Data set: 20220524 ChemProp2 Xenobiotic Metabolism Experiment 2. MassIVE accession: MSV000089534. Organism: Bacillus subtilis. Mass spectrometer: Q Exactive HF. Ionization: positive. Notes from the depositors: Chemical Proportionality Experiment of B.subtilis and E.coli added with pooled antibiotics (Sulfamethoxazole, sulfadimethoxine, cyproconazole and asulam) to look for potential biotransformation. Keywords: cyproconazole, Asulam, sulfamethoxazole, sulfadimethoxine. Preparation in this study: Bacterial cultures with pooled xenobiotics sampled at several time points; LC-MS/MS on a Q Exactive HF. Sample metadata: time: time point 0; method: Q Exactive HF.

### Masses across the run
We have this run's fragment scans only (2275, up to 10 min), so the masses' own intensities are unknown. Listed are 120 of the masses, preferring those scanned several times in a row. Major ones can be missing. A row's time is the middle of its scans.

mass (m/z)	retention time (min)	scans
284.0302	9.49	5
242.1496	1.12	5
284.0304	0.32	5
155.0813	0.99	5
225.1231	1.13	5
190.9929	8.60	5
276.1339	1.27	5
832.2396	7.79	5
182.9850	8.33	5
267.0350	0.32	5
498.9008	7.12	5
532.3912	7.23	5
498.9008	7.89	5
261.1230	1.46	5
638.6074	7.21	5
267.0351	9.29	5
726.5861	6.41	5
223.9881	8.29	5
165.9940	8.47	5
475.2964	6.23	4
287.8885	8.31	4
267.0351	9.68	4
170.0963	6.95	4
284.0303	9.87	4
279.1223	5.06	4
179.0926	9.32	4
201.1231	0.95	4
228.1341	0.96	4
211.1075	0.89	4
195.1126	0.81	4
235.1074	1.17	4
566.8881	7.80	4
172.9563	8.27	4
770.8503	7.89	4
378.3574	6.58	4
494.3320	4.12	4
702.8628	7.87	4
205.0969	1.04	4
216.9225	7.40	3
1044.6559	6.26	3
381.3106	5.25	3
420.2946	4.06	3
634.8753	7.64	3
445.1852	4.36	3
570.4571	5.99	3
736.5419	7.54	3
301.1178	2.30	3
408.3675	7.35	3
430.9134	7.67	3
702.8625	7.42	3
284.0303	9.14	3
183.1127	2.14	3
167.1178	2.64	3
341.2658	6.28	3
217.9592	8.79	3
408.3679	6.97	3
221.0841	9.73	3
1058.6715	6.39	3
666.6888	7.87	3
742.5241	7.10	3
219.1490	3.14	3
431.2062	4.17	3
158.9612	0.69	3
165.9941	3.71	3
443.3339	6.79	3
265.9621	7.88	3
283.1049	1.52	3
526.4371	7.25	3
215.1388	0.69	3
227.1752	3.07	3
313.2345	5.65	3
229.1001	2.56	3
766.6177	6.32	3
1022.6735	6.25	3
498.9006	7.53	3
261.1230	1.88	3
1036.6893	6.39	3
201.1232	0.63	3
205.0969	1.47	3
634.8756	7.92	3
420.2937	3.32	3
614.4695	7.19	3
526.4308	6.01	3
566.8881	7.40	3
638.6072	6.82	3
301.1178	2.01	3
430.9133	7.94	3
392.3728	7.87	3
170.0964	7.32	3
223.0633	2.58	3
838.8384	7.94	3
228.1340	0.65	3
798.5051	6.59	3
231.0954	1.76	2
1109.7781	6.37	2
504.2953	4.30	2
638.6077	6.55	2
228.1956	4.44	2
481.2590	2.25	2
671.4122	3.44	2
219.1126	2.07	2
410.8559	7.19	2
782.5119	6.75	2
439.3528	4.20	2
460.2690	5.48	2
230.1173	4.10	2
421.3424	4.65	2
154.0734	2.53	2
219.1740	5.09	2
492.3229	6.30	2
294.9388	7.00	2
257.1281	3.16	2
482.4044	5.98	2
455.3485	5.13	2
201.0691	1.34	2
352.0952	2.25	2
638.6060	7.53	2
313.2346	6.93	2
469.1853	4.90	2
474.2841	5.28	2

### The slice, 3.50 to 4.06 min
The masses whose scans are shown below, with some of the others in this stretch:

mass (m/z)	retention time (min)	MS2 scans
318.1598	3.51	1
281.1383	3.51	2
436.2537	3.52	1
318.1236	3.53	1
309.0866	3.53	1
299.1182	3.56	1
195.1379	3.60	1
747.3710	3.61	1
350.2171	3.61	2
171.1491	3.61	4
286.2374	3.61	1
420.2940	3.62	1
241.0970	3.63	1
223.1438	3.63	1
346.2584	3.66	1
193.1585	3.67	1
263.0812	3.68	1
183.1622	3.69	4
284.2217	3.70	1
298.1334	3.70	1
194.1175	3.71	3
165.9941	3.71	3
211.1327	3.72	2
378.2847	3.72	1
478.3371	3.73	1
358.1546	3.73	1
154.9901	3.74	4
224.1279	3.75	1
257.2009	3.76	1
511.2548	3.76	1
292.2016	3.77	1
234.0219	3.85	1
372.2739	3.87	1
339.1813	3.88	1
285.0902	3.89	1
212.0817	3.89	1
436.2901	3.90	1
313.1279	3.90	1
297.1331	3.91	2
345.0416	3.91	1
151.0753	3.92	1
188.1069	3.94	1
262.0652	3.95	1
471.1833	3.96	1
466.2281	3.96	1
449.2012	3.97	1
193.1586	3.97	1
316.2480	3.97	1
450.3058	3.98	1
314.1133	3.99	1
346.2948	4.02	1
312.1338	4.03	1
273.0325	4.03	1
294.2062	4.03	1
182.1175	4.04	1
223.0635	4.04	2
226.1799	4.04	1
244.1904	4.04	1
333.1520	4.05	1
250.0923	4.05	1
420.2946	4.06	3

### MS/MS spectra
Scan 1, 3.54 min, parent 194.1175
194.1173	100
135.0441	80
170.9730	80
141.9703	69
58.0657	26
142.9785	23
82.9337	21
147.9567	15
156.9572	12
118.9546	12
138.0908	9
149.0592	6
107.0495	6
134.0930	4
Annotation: Ion formula C11H16NO2+; adduct and structure open. This scan alone may not settle the call. Much of the strong signal is not assigned to this ion.

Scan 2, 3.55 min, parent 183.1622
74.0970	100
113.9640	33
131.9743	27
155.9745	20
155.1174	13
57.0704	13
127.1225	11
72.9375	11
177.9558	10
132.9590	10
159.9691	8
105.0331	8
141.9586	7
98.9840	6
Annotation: Formula: undetermined. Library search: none.

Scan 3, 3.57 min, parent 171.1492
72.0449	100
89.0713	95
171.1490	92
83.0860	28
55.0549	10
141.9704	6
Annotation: Ion C9H19N2O+, likely [M+H]+ of C9H18N2O; structure open. (p = 0.90).
Peak assignments:
  171.1490 C9H19N2O+ (precursor)
  89.0713 C3H9N2O+ (C6H10 lost)
  83.0860 C6H11+ (C3H8N2O lost)
  72.0449 C3H6NO+ (C6H13N lost)
  55.0549 C4H7+
Structure candidates for C9H18N2O [M+H]+, most likely first:
  0.28 3-Cyclohexyl-1,1-dimethylurea, CN(C)C(=O)NC1CCCCC1
  0.72 none of these

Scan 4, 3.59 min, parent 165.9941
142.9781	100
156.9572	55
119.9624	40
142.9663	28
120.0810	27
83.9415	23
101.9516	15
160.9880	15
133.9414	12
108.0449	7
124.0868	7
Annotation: Likely inorganic or metal-containing ion. (p = 0.80)

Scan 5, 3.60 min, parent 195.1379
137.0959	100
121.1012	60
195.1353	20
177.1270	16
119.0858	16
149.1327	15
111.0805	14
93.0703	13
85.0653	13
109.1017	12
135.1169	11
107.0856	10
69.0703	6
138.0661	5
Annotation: Ion formula C12H19O2+; adduct and structure open. (p = 1.00).
Peak assignments:
  177.1270 C12H17O+ (H2O lost)
  149.1327 C11H17+ (CH2O2 lost)
  137.0959 C9H13O+ (C3H6O lost)
  135.1169 C10H15+ (C2H4O2 lost)
  121.1012 C9H13+ (C3H6O2 lost)
  119.0858 C9H11+ (C3H8O2 lost)
  111.0805 C7H11O+ (C5H8O lost)
  109.1017 C8H13+ (C4H6O2 lost)
  107.0856 C8H11+ (C4H8O2 lost)
  93.0703 C7H9+
  85.0653 C5H9O+
  69.0703 C5H9+

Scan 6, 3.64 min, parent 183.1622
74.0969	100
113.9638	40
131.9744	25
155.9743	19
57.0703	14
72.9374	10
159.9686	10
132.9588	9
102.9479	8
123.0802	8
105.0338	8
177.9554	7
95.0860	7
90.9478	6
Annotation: Formula: undetermined. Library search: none.

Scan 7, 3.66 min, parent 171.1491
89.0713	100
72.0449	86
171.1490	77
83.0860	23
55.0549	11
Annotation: Ion C9H19N2O+, likely [M+H]+ of C9H18N2O; structure open. (p = 0.90).
Peak assignments:
  171.1490 C9H19N2O+ (precursor)
  89.0713 C3H9N2O+ (C6H10 lost)
  83.0860 C6H11+ (C3H8N2O lost)
  72.0449 C3H6NO+ (C6H13N lost)
  55.0549 C4H7+
Structure candidates for C9H18N2O [M+H]+, most likely first:
  0.28 3-Cyclohexyl-1,1-dimethylurea, CN(C)C(=O)NC1CCCCC1
  0.72 none of these

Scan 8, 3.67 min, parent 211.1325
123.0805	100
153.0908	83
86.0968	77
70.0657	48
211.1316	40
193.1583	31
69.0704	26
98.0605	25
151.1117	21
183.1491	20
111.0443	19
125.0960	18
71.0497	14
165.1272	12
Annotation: Losses from the precursor: CH2O2 to 165.1272, C2H4O2 to 151.1117. Fragments with one fitting formula: 165.1272 C11H17O+, 151.1117 C10H15O+, 125.0960 C8H13O+, 123.0805 C8H11O+, 111.0443 C6H7O2+, 86.0968 C5H12N+. Formula: undetermined. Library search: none.

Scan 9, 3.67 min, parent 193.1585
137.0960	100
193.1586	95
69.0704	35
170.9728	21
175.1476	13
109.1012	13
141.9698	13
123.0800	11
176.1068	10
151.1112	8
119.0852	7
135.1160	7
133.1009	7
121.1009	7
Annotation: Ion C13H21O+, likely [M+H]+ of C13H20O; structure open. (p = 0.77).
Peak assignments:
  193.1586 C13H21O+ (precursor)
  175.1476 C13H19+ (H2O lost)
  151.1112 C10H15O+ (C3H6 lost)
  137.0960 C9H13O+ (C4H8 lost)
  135.1160 C10H15+ (C3H6O lost)
  133.1009 C10H13+ (C3H8O lost)
  123.0800 C8H11O+ (C5H10 lost)
  121.1009 C9H13+ (C4H8O lost)
  119.0852 C9H11+ (C4H10O lost)
  109.1012 C8H13+ (C5H8O lost)
  69.0704 C5H9+
Structure candidates for C13H20O [M+H]+, most likely first:
  0.42 Ionone, CC(=O)C=CC1C(C)=CCCC1(C)C
  0.04 3,5,5-trimethyl-6-(2-methylprop-1-enyl)cyclohex-3-en-1-one, CC(C)=CC1C(=O)CC(C)=CC1(C)C
  0.54 none of these

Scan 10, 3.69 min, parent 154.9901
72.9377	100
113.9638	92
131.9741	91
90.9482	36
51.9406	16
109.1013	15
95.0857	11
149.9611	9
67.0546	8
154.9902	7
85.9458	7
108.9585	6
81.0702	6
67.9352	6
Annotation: Likely inorganic or metal-containing ion. (p = 0.80)

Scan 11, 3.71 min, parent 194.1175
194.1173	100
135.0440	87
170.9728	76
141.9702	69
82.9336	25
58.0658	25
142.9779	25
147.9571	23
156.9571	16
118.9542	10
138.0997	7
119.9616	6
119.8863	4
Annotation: Ion formula C11H16NO2+; adduct and structure open. This scan alone may not settle the call. Much of the strong signal is not assigned to this ion.

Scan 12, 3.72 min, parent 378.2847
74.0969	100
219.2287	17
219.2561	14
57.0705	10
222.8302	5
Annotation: Fragments with one fitting formula: 74.0969 C4H12N+. Formula candidates: C19H40NO6+, score 0.44. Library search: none.

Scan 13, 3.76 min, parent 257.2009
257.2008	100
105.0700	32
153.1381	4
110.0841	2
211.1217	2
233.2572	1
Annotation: Ion formula C17H25N2+; adduct and structure open. (p = 0.99).
Peak assignments:
  257.2008 C17H25N2+ (precursor)
  153.1381 C9H17N2+
  105.0700 C8H9+

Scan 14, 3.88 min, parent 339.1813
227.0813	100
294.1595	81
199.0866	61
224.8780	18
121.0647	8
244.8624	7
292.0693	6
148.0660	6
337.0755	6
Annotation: Ion C19H23N4O2+, likely [M+H]+ of C19H22N4O2; structure open. (p = 0.96).
Peak assignments:
  294.1595 C18H20N3O+ (CH3NO lost)
  227.0813 C13H11N2O2+
  199.0866 C12H11N2O+
  121.0647 C8H9O+
Structure candidates for C19H22N4O2 [M+H]+, most likely first:
  0.07 Cc1nc(C(=O)NC(CC(C)C)C(N)=O)cc2c1[nH]c1ccccc12 (in silico)
  0.06 CCC(C)C(NC(=O)c1cc2c([nH]c3ccccc32)c(C)n1)C(N)=O (in silico)
  0.87 none of these

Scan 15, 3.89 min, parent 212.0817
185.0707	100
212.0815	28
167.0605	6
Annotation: Ion C12H10N3O+, likely [M+H]+ of C12H9N3O; structure open. (p = 0.99).
Peak assignments:
  212.0815 C12H10N3O+ (precursor)
  185.0707 C11H9N2O+ (HCN lost)
  167.0605 C11H7N2+ (CH3NO lost)
Structure candidates for C12H9N3O [M+H]+, most likely first:
  0.25 9H-Pyrido[3,4-b]indole-1-carboxamide, NC(=O)c1nccc2c1[nH]c1ccccc12
  0.12 9H-pyrido[3,4-b]indole-3-carboxamide, NC(=O)c1cc2c(cn1)[nH]c1ccccc12
  0.63 none of these

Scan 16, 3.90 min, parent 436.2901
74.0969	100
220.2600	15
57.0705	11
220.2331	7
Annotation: Fragments with one fitting formula: 74.0969 C4H12N+. Formula candidates: C21H42NO8+, score 0.22. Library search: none.

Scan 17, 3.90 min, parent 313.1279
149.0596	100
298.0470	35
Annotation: Tentative composition C15H21O7+. (p = 0.73).
Peak assignments:
  149.0596 C9H9O2+

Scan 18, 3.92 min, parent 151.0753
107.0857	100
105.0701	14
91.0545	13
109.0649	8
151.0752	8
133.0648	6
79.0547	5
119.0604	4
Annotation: Ion C9H11O2+, likely [M+H]+ of C9H10O2; structure open. (p = 0.99).
Peak assignments:
  151.0752 C9H11O2+ (precursor)
  133.0648 C9H9O+ (H2O lost)
  109.0649 C7H9O+ (C2H2O lost)
  107.0857 C8H11+ (CO2 lost)
  105.0701 C8H9+ (CH2O2 lost)
  91.0545 C7H7+ (C2H4O2 lost)
  79.0547 C6H7+ (C3H4O2 lost)
Structure candidates for C9H10O2 [M+H]+, most likely first:
  0.12 3,4-Dimethylbenzoic acid, Cc1ccc(C(=O)O)cc1C
  0.09 Hydrocinnamic acid, O=C(O)CCc1ccccc1
  0.08 3,5-dimethylbenzoic acid, Cc1cc(C)cc(C(=O)O)c1
  0.07 2,3-dimethylbenzoic acid, Cc1cccc(C(=O)O)c1C
  0.05 2,4-dimethylbenzoic acid, Cc1ccc(C(=O)O)c(C)c1
  0.59 none of these

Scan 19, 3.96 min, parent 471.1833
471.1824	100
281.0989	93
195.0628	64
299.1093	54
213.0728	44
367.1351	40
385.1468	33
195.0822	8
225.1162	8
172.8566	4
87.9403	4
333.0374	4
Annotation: [M+Na]+ of C20H32O11, probably CC(O)CC(=O)OC(C)CC(=O)OC(C)CC(=O)OC(C)CC(=O)OC(C)CC(=O)O. (p = 0.78).
Peak assignments:
  471.1824 C20H32NaO11+ (precursor)
  385.1468 C16H26NaO9+ (C4H6O2 lost)
  299.1093 C12H20NaO7+
  281.0989 C12H18NaO6+
  213.0728 C8H14NaO5+
  195.0628 C8H12NaO4+
Structure candidates for C20H32O11 [M+Na]+, most likely first:
  0.78 CC(O)CC(=O)OC(C)CC(=O)OC(C)CC(=O)OC(C)CC(=O)OC(C)CC(=O)O
  0.22 none of these

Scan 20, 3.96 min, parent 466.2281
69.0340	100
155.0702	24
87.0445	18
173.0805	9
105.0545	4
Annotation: Comes out with scan 19, and the two masses fit one molecule, C20H32O11, as [M+Na]+ there and [M+NH4]+ here. [M+NH4]+ of C20H32O11; best candidate, uncertain: CC(O)CC(=O)OC(C)CC(=O)OC(C)CC(=O)OC(C)CC(=O)OC(C)CC(=O)O. (p = 0.67). Class: Carboxylic acids and derivatives.
Peak assignments:
  173.0805 C8H13O4+
  155.0702 C8H11O3+
  105.0545 C4H9O3+
  87.0445 C4H7O2+
  69.0340 C4H5O+
Structure candidates for C20H32O11 [M+NH4]+, most likely first:
  0.67 CC(O)CC(=O)OC(C)CC(=O)OC(C)CC(=O)OC(C)CC(=O)OC(C)CC(=O)O
  0.33 none of these

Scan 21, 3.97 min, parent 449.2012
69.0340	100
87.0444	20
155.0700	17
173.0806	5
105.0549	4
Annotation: Elutes with scan 19, and together they fit one molecule, C20H32O11, as [M+Na]+ there and [M+H]+ here. [M+H]+ of C20H32O11, probably CC(O)CC(=O)OC(C)CC(=O)OC(C)CC(=O)OC(C)CC(=O)OC(C)CC(=O)O. (p = 0.77).
Peak assignments:
  173.0806 C8H13O4+
  155.0700 C8H11O3+
  105.0549 C4H9O3+
  87.0444 C4H7O2+
  69.0340 C4H5O+
Structure candidates for C20H32O11 [M+H]+, most likely first:
  0.77 CC(O)CC(=O)OC(C)CC(=O)OC(C)CC(=O)OC(C)CC(=O)OC(C)CC(=O)O
  0.23 none of these

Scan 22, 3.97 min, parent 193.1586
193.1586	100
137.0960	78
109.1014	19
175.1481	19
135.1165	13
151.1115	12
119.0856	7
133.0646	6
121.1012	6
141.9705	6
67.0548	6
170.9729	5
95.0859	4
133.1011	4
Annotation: Ion C13H21O+, likely [M+H]+ of C13H20O; structure open. (p = 0.80).
Peak assignments:
  193.1586 C13H21O+ (precursor)
  175.1481 C13H19+ (H2O lost)
  151.1115 C10H15O+ (C3H6 lost)
  137.0960 C9H13O+ (C4H8 lost)
  135.1165 C10H15+ (C3H6O lost)
  133.1011 C10H13+ (C3H8O lost)
  121.1012 C9H13+ (C4H8O lost)
  119.0856 C9H11+ (C4H10O lost)
  109.1014 C8H13+ (C5H8O lost)
  95.0859 C7H11+ (C6H10O lost)
  67.0548 C5H7+
Structure candidates for C13H20O [M+H]+, most likely first:
  0.42 Ionone, CC(=O)C=CC1C(C)=CCCC1(C)C
  0.04 3,5,5-trimethyl-6-(2-methylprop-1-enyl)cyclohex-3-en-1-one, CC(C)=CC1C(=O)CC(C)=CC1(C)C
  0.54 none of these

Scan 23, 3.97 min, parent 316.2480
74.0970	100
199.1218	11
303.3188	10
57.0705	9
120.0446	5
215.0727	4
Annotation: Ion formula C17H34NO4+; adduct and structure open. (p = 0.95).
Peak assignments:
  120.0446 C7H6NO+
  74.0970 C4H12N+
  57.0705 C4H9+

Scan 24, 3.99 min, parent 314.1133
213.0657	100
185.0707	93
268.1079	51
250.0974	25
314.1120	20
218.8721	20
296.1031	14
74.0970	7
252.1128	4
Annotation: [M+H]+ of C16H15N3O4; best candidate, uncertain: CC(O)C(NC(=O)c1cc2c(cn1)[nH]c1ccccc12)C(=O)O. (p = 0.64).
Peak assignments:
  314.1120 C16H16N3O4+ (precursor)
  296.1031 C16H14N3O3+ (H2O lost)
  268.1079 C15H14N3O2+ (CH2O2 lost)
  252.1128 C15H14N3O+ (CH2O3 lost)
  250.0974 C15H12N3O+ (CH2O2 + H2O lost)
  213.0657 C12H9N2O2+
  185.0707 C11H9N2O+
Structure candidates for C16H15N3O4 [M+H]+, most likely first:
  0.64 CC(O)C(NC(=O)c1cc2c(cn1)[nH]c1ccccc12)C(=O)O
  0.36 none of these

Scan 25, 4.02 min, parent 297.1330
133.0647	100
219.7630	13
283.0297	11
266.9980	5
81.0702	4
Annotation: Ion C15H21O6+, likely [M+H]+ of C15H20O6; structure open. (p = 0.92). Class: Benzene and substituted derivatives.
Peak assignments:
  133.0647 C9H9O+
  81.0702 C6H9+

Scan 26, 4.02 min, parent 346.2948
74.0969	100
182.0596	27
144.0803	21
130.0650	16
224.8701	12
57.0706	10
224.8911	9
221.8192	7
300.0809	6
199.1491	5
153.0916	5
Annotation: Tentative composition C19H40NO4+. (p = 0.72).
Peak assignments:
  153.0916 C9H13O2+
  74.0969 C4H12N+
  57.0706 C4H9+

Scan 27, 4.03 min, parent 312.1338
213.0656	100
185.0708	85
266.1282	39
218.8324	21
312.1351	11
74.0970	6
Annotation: [M+H]+ of C17H17N3O3, probably CC(C)C(NC(=O)c1cc2c(cn1)[nH]c1ccccc12)C(=O)O. (p = 0.76).
Peak assignments:
  312.1351 C17H18N3O3+ (precursor)
  266.1282 C16H16N3O+ (CH2O2 lost)
  213.0656 C12H9N2O2+ (C5H9NO lost)
  185.0708 C11H9N2O+
Structure candidates for C17H17N3O3 [M+H]+, most likely first:
  0.76 CC(C)C(NC(=O)c1cc2c(cn1)[nH]c1ccccc12)C(=O)O
  0.24 none of these

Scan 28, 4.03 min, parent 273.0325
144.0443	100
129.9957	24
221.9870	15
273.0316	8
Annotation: Tentative composition C13H9N2O3S+. (p = 0.79).
Peak assignments:
  273.0316 C13H9N2O3S+ (precursor)
  144.0443 C9H6NO+
  129.9957 C4H4NO2S+
Structure candidates for C13H8N2O3S [M+H]+, most likely first:
  0.17 Indolokine A5, O=C(O)c1csc(C(=O)c2c[nH]c3ccccc23)n1
  0.03 1H-indole-3-carbonyl 1,3-thiazole-4-carboxylate, O=C(OC(=O)c1c[nH]c2ccccc12)c1cscn1
  0.80 none of these

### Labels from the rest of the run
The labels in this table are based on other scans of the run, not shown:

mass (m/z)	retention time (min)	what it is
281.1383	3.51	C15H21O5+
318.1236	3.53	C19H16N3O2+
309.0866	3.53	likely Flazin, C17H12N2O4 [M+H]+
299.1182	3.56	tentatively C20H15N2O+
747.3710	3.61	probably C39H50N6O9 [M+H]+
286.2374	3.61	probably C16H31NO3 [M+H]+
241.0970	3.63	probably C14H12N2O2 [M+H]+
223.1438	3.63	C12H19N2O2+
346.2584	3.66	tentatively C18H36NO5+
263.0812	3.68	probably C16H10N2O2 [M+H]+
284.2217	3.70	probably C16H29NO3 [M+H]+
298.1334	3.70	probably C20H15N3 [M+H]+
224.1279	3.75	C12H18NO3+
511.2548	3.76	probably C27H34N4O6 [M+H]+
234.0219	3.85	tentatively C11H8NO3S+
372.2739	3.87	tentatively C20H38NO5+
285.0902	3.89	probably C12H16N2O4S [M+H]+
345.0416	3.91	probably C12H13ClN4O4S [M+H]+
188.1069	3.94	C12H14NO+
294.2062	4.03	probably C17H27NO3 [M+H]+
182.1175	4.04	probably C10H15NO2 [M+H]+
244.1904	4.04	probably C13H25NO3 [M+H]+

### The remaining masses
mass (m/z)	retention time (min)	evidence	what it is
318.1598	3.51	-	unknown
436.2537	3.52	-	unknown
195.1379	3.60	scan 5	C12H19O2+
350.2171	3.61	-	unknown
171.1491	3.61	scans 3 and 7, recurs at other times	probably C9H18N2O [M+H]+ (perhaps background, or a peak's tail)
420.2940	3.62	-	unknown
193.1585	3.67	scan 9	probably C13H20O [M+H]+
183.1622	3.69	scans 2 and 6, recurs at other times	unknown (perhaps background, or a peak's tail)
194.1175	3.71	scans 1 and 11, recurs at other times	probably C11H16NO2+ (the spectrum may be mixed) (perhaps background, or a peak's tail)
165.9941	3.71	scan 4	probably an inorganic or metal-containing ion
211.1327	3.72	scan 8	unknown
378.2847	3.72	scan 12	unknown
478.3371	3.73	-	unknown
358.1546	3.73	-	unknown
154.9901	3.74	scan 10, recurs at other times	probably an inorganic or metal-containing ion (perhaps background, or a peak's tail)
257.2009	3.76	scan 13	C17H25N2+
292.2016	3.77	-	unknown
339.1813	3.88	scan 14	probably C19H22N4O2 [M+H]+
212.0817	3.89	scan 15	probably C12H9N3O [M+H]+
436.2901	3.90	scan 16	unknown
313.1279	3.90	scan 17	tentatively C15H21O7+
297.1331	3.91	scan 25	probably C15H20O6 [M+H]+
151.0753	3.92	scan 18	probably C9H10O2 [M+H]+
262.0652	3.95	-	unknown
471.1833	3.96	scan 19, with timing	probably [M+Na]+ of the molecule that gives 449.2012 (C20H32O11)
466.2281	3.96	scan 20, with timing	probably [M+NH4]+ of the molecule that gives 449.2012 (C20H32O11)
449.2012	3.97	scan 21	likely CC(O)CC(=O)OC(C)CC(=O)OC(C)CC(=O)OC(C)CC(=O)OC(C)CC(=O)O, C20H32O11 [M+H]+
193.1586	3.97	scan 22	probably C13H20O [M+H]+
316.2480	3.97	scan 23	C17H34NO4+
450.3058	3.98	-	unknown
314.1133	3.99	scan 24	tentatively CC(O)C(NC(=O)c1cc2c(cn1)[nH]c1ccccc12)C(=O)O, C16H15N3O4 [M+H]+
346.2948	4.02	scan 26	tentatively C19H40NO4+
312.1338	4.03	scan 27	likely CC(C)C(NC(=O)c1cc2c(cn1)[nH]c1ccccc12)C(=O)O, C17H17N3O3 [M+H]+
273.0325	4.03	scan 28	tentatively C13H9N2O3S+
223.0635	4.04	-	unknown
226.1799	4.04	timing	probably [M+H-H2O]+ of the molecule that gives 244.1904 (C13H25NO3)
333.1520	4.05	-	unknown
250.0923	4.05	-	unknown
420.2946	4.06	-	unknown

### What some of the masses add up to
- At 3.97 min, 3 masses probably come from one molecule, likely CC(O)CC(=O)OC(C)CC(=O)OC(C)CC(=O)OC(C)CC(=O)OC(C)CC(=O)O (C20H32O11): 449.2012 [M+H]+, 471.1833 [M+Na]+ and 466.2281 [M+NH4]+.
- At 4.04 min, 2 masses probably come from one molecule, C13H25NO3: 244.1904 [M+H]+ and 226.1799 [M+H-H2O]+.